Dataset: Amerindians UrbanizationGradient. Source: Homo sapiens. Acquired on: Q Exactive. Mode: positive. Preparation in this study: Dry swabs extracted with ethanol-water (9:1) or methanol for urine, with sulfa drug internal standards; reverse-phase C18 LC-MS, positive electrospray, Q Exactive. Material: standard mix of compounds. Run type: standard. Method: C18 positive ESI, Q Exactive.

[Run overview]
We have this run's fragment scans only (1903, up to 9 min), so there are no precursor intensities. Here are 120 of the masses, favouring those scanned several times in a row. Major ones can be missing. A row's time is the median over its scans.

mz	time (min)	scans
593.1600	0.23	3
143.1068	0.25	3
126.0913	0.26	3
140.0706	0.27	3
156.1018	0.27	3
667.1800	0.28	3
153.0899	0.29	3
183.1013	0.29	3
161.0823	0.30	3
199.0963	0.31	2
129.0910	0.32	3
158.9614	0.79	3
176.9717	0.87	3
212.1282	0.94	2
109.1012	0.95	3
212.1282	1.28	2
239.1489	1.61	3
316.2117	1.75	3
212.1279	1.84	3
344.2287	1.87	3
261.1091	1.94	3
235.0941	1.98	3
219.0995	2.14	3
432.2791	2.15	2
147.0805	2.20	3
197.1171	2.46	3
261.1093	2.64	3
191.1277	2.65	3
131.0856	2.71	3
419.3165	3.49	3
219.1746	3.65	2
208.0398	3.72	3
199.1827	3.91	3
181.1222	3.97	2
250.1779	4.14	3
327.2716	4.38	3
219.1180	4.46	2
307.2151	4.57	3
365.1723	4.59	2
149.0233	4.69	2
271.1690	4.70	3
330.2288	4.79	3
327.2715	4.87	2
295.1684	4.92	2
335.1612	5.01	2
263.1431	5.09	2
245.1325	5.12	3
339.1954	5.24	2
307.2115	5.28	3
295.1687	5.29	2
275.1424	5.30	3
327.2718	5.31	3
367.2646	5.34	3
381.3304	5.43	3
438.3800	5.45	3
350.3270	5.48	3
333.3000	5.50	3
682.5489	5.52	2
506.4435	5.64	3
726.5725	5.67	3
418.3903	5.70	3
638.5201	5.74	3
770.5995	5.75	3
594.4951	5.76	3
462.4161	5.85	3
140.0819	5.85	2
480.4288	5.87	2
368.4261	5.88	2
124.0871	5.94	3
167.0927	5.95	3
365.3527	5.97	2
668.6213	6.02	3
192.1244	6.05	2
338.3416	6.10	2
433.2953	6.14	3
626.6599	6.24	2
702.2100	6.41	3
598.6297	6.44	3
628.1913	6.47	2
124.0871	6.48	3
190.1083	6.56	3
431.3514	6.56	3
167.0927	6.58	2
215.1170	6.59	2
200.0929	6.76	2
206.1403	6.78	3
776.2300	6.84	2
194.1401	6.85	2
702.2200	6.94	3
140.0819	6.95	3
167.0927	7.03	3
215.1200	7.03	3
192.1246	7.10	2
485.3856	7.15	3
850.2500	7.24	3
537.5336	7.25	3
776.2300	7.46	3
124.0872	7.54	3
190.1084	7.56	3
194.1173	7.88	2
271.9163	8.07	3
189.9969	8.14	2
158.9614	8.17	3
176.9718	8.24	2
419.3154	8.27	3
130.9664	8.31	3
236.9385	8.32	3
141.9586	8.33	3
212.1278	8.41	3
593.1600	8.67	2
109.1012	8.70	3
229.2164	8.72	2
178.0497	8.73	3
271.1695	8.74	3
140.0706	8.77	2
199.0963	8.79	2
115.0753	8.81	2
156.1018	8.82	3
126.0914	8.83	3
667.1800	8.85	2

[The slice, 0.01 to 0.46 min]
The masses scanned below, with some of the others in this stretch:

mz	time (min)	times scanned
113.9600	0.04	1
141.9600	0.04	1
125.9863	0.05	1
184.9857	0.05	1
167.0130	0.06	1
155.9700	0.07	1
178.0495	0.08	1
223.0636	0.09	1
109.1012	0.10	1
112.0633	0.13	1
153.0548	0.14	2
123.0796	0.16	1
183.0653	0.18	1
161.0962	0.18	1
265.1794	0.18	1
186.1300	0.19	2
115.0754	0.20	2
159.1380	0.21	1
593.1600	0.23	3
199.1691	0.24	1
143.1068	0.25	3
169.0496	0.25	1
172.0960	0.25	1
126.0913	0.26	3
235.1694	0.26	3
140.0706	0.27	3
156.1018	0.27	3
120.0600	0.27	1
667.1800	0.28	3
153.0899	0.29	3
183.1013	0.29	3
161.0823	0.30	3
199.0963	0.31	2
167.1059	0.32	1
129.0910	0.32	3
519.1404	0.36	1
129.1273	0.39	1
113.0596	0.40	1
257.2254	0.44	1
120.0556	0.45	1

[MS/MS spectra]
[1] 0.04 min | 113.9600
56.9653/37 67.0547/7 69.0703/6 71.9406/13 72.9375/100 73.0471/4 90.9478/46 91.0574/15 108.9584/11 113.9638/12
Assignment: No annotation.

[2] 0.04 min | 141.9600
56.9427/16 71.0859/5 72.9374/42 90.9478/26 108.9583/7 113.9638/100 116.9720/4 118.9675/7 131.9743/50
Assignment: Likely inorganic or metal-containing ion.

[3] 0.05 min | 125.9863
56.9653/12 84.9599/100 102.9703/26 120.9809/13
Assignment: Probably not a sample metabolite as such: calcium adduct ion, CaC3H4NO2+.

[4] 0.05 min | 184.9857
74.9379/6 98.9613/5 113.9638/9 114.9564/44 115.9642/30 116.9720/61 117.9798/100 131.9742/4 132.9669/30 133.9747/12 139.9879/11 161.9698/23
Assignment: Likely inorganic or metal-containing ion.

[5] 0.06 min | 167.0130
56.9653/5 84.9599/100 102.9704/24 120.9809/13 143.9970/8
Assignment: Likely inorganic or metal-containing ion.

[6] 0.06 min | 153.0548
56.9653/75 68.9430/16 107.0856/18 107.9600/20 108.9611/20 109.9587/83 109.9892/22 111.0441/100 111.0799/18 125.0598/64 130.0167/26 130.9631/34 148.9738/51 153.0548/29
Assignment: Composition C8H9O3+; not identified further. Much of the strong signal is not assigned to this ion.

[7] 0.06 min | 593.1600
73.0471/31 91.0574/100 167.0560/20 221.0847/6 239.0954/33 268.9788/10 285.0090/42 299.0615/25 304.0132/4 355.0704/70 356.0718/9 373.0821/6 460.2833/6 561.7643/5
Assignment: Likely siloxane background ion.

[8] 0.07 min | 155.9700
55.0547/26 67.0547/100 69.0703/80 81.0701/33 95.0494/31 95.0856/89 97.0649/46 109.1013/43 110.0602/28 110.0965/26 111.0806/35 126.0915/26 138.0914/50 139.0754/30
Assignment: No annotation.

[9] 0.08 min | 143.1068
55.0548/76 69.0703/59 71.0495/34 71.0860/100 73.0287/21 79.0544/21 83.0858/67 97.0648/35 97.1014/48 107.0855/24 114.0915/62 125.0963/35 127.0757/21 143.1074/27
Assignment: Ion C8H15O2+, likely [M+H]+ of C8H14O2; structure open.
Candidates for C8H14O2 [M+H]+, with the chance of each: 0.26 Octane-2,3-dione, CCCCCC(=O)C(C)=O; 0.12 1-hydroxyoct-1-en-3-one, CCCCCC(=O)C=CO; 0.04 5-methylheptane-2,3-dione, CCC(C)CC(=O)C(C)=O; 0.58 something else
Peaks: m/z 143.1074 C8H15O2+ (precursor); m/z 127.0757 C7H11O2+ loss of CH4; m/z 125.0963 C8H13O+ loss of H2O; m/z 107.0855 C8H11+ loss of 2 H2O; m/z 97.1014 C7H13+ loss of CH2O2; m/z 97.0648 C6H9O+ loss of C2H6O; m/z 83.0858 C6H11+ loss of C2H4O2; m/z 79.0544 C6H7+; m/z 73.0287 C3H5O2+ loss of C5H10; m/z 71.0860 C5H11+ loss of C3H4O2; m/z 71.0495 C4H7O+ loss of C4H8O; m/z 69.0703 C5H9+ loss of C3H6O2; m/z 55.0548 C4H7+ loss of C4H8O2

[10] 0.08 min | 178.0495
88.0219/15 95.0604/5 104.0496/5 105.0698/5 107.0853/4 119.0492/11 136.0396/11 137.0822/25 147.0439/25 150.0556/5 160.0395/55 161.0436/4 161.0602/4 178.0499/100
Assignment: Composition C9H8NO3+; not identified further.
Peaks: m/z 178.0499 C9H8NO3+ (precursor); m/z 160.0395 C9H6NO2+ loss of H2O; m/z 150.0556 C8H8NO2+ loss of CO; m/z 136.0396 C7H6NO2+ loss of C2H2O; m/z 119.0492 C8H7O+ loss of CHNO2; m/z 104.0496 C7H6N+ loss of C2H2O3

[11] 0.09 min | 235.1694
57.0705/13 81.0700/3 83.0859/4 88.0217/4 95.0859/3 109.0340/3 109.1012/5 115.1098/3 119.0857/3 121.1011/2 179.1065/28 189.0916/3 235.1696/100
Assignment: [M+H]+ of C15H22O2; a weak lead is 3,5-Ditert-butyl-4-hydroxybenzaldehyde, CC(C)(C)c1cc(C=O)cc(C(C)(C)C)c1O or something close to it.
Candidates for C15H22O2 [M+H]+, with the chance of each: 0.41 3,5-Ditert-butyl-4-hydroxybenzaldehyde, CC(C)(C)c1cc(C=O)cc(C(C)(C)C)c1O; 0.06 3,5-Di-tert-butylsalicylaldehyde, CC(C)(C)c1cc(C=O)c(O)c(C(C)(C)C)c1; 0.53 something else
Peaks: m/z 235.1696 C15H23O2+ (precursor); m/z 179.1065 C11H15O2+ loss of C4H8; m/z 121.1011 C9H13+; m/z 119.0857 C9H11+; m/z 109.1012 C8H13+; m/z 95.0859 C7H11+; m/z 83.0859 C6H11+; m/z 81.0700 C6H9+; m/z 57.0705 C4H9+

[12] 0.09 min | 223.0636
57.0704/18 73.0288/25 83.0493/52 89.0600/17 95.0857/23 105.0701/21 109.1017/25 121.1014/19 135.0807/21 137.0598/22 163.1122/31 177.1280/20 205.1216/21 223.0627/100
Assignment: Small ions: 105.0701 C8H9+, 95.0857 C7H11+, 89.0600 C4H9O2+, 73.0288 C3H5O2+, 57.0704 C4H9+. Commonly read as 89.0600 (polyethylene glycol unit), though other structures fit.

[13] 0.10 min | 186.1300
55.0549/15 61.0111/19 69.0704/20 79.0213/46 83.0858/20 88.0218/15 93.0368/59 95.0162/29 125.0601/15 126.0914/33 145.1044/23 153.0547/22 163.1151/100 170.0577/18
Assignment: Small ions: 83.0858 C6H11+, 69.0704 C5H9+, 55.0549 C4H7+.

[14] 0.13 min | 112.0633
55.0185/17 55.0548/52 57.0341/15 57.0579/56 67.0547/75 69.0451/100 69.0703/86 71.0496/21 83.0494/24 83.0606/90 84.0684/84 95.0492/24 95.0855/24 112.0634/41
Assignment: Losses from the precursor: CO to 84.0684. Small ions: 83.0606 C4H7N2+, 83.0494 C5H7O+, 71.0496 C4H7O+, 69.0451 C3H5N2+, 67.0547 C5H7+, 57.0341 C3H5O+, 55.0548 C4H7+, 55.0185 C3H3O+.

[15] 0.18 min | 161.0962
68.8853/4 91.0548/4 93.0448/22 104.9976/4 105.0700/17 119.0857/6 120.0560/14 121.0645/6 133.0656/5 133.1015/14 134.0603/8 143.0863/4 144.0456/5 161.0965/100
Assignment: Tentative composition C11H13O+. The call may need more than this one scan.

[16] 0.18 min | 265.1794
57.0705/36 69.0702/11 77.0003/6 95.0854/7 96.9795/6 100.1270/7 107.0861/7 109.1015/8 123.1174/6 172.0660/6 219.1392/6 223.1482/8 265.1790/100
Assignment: Tentative composition C16H25O3+.
Peaks: m/z 265.1790 C16H25O3+ (precursor); m/z 219.1392 C14H19O2+ loss of C2H6O; m/z 123.1174 C9H15+; m/z 109.1015 C8H13+; m/z 107.0861 C8H11+; m/z 95.0854 C7H11+; m/z 69.0702 C5H9+; m/z 57.0705 C4H9+

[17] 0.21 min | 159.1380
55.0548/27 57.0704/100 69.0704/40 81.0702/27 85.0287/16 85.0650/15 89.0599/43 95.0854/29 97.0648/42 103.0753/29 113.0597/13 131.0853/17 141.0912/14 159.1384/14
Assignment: Ion C9H19O2+, likely [M+H]+ of C9H18O2; structure open.
Candidates for C9H18O2 [M+H]+, with the chance of each: 0.11 Perlargonic acid, CCCCCCCCC(=O)O; 0.09 7-methyloctanoic acid, CC(C)CCCCCC(=O)O; 0.04 4-Methyl-octanoic Acid, CCCCC(C)CCC(=O)O; 0.76 something else
Peaks: m/z 159.1384 C9H19O2+ (precursor); m/z 103.0753 C5H11O2+ loss of C4H8; m/z 97.0648 C6H9O+; m/z 95.0854 C7H11+; m/z 85.0650 C5H9O+ loss of C4H10O; m/z 81.0702 C6H9+; m/z 69.0704 C5H9+ loss of C4H10O2; m/z 57.0704 C4H9+; m/z 55.0548 C4H7+

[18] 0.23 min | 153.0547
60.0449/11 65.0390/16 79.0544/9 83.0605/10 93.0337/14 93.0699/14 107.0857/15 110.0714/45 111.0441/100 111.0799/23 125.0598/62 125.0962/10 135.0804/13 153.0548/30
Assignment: Ion C8H9O3+, likely [M+H]+ of C8H8O3; structure open.
Candidates for C8H8O3 [M+H]+, with the chance of each: 0.15 Vanillin, COc1cc(C=O)ccc1O; 0.03 Ortho-Vanillin, COc1cccc(C=O)c1O; 0.82 something else
Peaks: m/z 153.0548 C8H9O3+ (precursor); m/z 125.0598 C7H9O2+ loss of CO; m/z 111.0441 C6H7O2+ loss of C2H2O; m/z 93.0337 C6H5O+ loss of C2H4O2; m/z 79.0544 C6H7+ loss of C2H2O3; m/z 65.0390 C5H5+ loss of C3H4O3

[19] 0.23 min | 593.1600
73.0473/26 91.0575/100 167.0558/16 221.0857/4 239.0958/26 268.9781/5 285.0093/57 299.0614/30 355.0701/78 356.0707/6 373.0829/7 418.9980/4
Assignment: Likely siloxane background ion.

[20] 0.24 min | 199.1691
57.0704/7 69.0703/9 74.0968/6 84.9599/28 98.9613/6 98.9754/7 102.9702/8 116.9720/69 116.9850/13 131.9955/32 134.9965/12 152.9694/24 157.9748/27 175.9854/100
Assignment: Composition C12H23O2+; not identified further. This scan alone may not settle the call. Much of the strong signal is not assigned to this ion.

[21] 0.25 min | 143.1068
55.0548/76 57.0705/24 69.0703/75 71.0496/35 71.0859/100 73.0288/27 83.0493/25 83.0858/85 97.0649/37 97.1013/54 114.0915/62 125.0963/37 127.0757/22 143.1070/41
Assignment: Ion C8H15O2+, likely [M+H]+ of C8H14O2; structure open.
Candidates for C8H14O2 [M+H]+, with the chance of each: 0.10 CCCC1CCCC(=O)O1; 0.90 something else
Peaks: m/z 143.1070 C8H15O2+ (precursor); m/z 127.0757 C7H11O2+ loss of CH4; m/z 125.0963 C8H13O+ loss of H2O; m/z 97.1013 C7H13+ loss of CH2O2; m/z 97.0649 C6H9O+ loss of C2H6O; m/z 83.0858 C6H11+ loss of C2H4O2; m/z 83.0493 C5H7O+ loss of C3H8O; m/z 73.0288 C3H5O2+ loss of C5H10; m/z 71.0859 C5H11+ loss of C3H4O2; m/z 71.0496 C4H7O+ loss of C4H8O; m/z 69.0703 C5H9+ loss of C3H6O2; m/z 57.0705 C4H9+ loss of C4H6O2; m/z 55.0548 C4H7+ loss of C4H8O2

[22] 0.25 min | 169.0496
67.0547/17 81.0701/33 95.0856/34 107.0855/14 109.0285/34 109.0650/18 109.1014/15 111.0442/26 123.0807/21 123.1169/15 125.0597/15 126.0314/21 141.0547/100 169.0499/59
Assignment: Ion C8H9O4+, likely [M+H]+ of C8H8O4; structure open.
Candidates for C8H8O4 [M+H]+, with the chance of each: 0.22 2,6-Dimethoxyquinone, COC1=CC(=O)C=C(OC)C1=O; 0.20 4,5-dimethoxycyclohexa-3,5-diene-1,2-dione, COC1=CC(=O)C(=O)C=C1OC; 0.11 2,5-Dimethoxy-1,4-benzoquinone, COC1=CC(=O)C(OC)=CC1=O; 0.06 2,3-Dimethoxy-1,4-benzoquinone, COC1=C(OC)C(=O)C=CC1=O; 0.04 3,5-dimethoxycyclohexa-3,5-diene-1,2-dione, COC1=CC(=O)C(=O)C(OC)=C1; 0.37 something else
Peaks: m/z 169.0499 C8H9O4+ (precursor); m/z 141.0547 C7H9O3+ loss of CO; m/z 126.0314 C6H6O3+•; m/z 125.0597 C7H9O2+ loss of CO2; m/z 111.0442 C6H7O2+ loss of C2H2O2; m/z 109.0285 C6H5O2+ loss of C2H4O2; m/z 81.0701 C6H9+ loss of C2O4; m/z 67.0547 C5H7+

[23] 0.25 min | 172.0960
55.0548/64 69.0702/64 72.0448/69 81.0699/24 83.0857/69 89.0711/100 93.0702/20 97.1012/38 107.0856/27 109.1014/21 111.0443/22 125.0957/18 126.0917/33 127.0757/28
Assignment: Ion C8H14NO3+, likely [M+H]+ of C8H13NO3; structure open.
Peaks: m/z 127.0757 C7H11O2+ loss of CH3NO; m/z 126.0917 C7H12NO+ loss of CH2O2; m/z 111.0443 C6H7O2+ loss of C2H7NO; m/z 97.1012 C7H13+ loss of CHNO3; m/z 93.0702 C7H9+ loss of CH5NO3; m/z 83.0857 C6H11+ loss of C2H3NO3; m/z 81.0699 C6H9+ loss of C2H5NO3; m/z 72.0448 C3H6NO+; m/z 69.0702 C5H9+; m/z 55.0548 C4H7+

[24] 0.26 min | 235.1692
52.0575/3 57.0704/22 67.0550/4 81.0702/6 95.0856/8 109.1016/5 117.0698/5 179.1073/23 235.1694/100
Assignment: [M+H]+ of C15H22O2; a weak lead is 3,5-Ditert-butyl-4-hydroxybenzaldehyde, CC(C)(C)c1cc(C=O)cc(C(C)(C)C)c1O or something close to it.
Candidates for C15H22O2 [M+H]+, with the chance of each: 0.42 3,5-Ditert-butyl-4-hydroxybenzaldehyde, CC(C)(C)c1cc(C=O)cc(C(C)(C)C)c1O; 0.06 3,5-Di-tert-butylsalicylaldehyde, CC(C)(C)c1cc(C=O)c(O)c(C(C)(C)C)c1; 0.52 something else
Peaks: m/z 235.1694 C15H23O2+ (precursor); m/z 179.1073 C11H15O2+ loss of C4H8; m/z 117.0698 C9H9+; m/z 109.1016 C8H13+; m/z 95.0856 C7H11+; m/z 81.0702 C6H9+; m/z 67.0550 C5H7+; m/z 57.0704 C4H9+

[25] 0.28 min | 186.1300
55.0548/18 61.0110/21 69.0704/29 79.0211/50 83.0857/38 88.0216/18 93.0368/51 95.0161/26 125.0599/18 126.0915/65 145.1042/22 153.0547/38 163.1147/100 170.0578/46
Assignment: Small ions: 83.0857 C6H11+, 69.0704 C5H9+, 55.0548 C4H7+.

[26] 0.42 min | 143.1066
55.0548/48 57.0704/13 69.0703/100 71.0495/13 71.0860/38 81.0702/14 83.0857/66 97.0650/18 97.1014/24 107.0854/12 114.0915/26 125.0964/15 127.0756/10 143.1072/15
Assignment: Ion C8H15O2+, likely [M+H]+ of C8H14O2; structure open.
Candidates for C8H14O2 [M+H]+, with the chance of each: 0.10 CCCC1CCCC(=O)O1; 0.90 something else
Peaks: m/z 143.1072 C8H15O2+ (precursor); m/z 127.0756 C7H11O2+ loss of CH4; m/z 125.0964 C8H13O+ loss of H2O; m/z 107.0854 C8H11+ loss of 2 H2O; m/z 97.1014 C7H13+ loss of CH2O2; m/z 97.0650 C6H9O+ loss of C2H6O; m/z 83.0857 C6H11+ loss of C2H4O2; m/z 81.0702 C6H9+ loss of C2H6O2; m/z 71.0860 C5H11+ loss of C3H4O2; m/z 71.0495 C4H7O+ loss of C4H8O; m/z 69.0703 C5H9+ loss of C3H6O2; m/z 57.0704 C4H9+ loss of C4H6O2; m/z 55.0548 C4H7+ loss of C4H8O2

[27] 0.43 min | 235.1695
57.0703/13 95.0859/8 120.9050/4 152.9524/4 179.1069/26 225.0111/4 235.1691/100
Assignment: [M+H]+ of C15H22O2; a weak lead is 3,5-Ditert-butyl-4-hydroxybenzaldehyde, CC(C)(C)c1cc(C=O)cc(C(C)(C)C)c1O or something close to it.
Candidates for C15H22O2 [M+H]+, with the chance of each: 0.42 3,5-Ditert-butyl-4-hydroxybenzaldehyde, CC(C)(C)c1cc(C=O)cc(C(C)(C)C)c1O; 0.06 3,5-Di-tert-butylsalicylaldehyde, CC(C)(C)c1cc(C=O)c(O)c(C(C)(C)C)c1; 0.52 something else
Peaks: m/z 235.1691 C15H23O2+ (precursor); m/z 179.1069 C11H15O2+ loss of C4H8; m/z 95.0859 C7H11+; m/z 57.0703 C4H9+

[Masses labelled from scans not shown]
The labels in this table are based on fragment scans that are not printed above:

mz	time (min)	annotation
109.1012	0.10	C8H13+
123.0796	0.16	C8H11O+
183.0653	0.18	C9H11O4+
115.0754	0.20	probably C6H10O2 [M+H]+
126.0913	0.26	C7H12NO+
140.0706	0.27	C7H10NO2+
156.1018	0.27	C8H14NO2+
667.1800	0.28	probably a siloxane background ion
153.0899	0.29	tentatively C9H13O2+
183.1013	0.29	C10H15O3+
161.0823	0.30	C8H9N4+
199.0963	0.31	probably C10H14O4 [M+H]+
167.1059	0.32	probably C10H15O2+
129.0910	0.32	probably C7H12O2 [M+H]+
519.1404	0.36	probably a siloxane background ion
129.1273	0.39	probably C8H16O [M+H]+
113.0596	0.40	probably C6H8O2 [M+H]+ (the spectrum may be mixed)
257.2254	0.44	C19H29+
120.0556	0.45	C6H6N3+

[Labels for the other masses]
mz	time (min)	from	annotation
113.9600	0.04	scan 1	not assigned
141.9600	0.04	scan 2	probably an inorganic or metal-containing ion
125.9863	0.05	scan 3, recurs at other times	probably a calcium adduct ion (perhaps background, or a peak's tail)
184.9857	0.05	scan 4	probably an inorganic or metal-containing ion
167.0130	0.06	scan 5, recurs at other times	probably an inorganic or metal-containing ion (perhaps background, or a peak's tail)
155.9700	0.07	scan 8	not assigned
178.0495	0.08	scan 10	C9H8NO3+
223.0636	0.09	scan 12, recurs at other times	not assigned (perhaps background, or a peak's tail)
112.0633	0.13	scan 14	not assigned
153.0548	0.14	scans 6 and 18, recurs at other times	probably C8H8O3 [M+H]+ (perhaps background, or a peak's tail)
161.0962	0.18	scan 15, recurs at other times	tentatively C11H13O+ (perhaps background, or a peak's tail)
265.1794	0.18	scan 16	tentatively C16H25O3+
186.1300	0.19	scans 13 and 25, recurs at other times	not assigned (perhaps background, or a peak's tail)
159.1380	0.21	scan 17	probably C9H18O2 [M+H]+
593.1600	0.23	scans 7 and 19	probably a siloxane background ion
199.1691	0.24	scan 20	probably C12H23O2+ (the spectrum may be mixed)
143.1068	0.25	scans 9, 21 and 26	probably C8H14O2 [M+H]+
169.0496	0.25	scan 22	probably C8H8O4 [M+H]+
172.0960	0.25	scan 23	probably C8H13NO3 [M+H]+
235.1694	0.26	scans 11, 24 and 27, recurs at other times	tentatively 3,5-Ditert-butyl-4-hydroxybenzaldehyde or an isomer, C15H22O2 [M+H]+, usually a lab contaminant (perhaps background, or a peak's tail)
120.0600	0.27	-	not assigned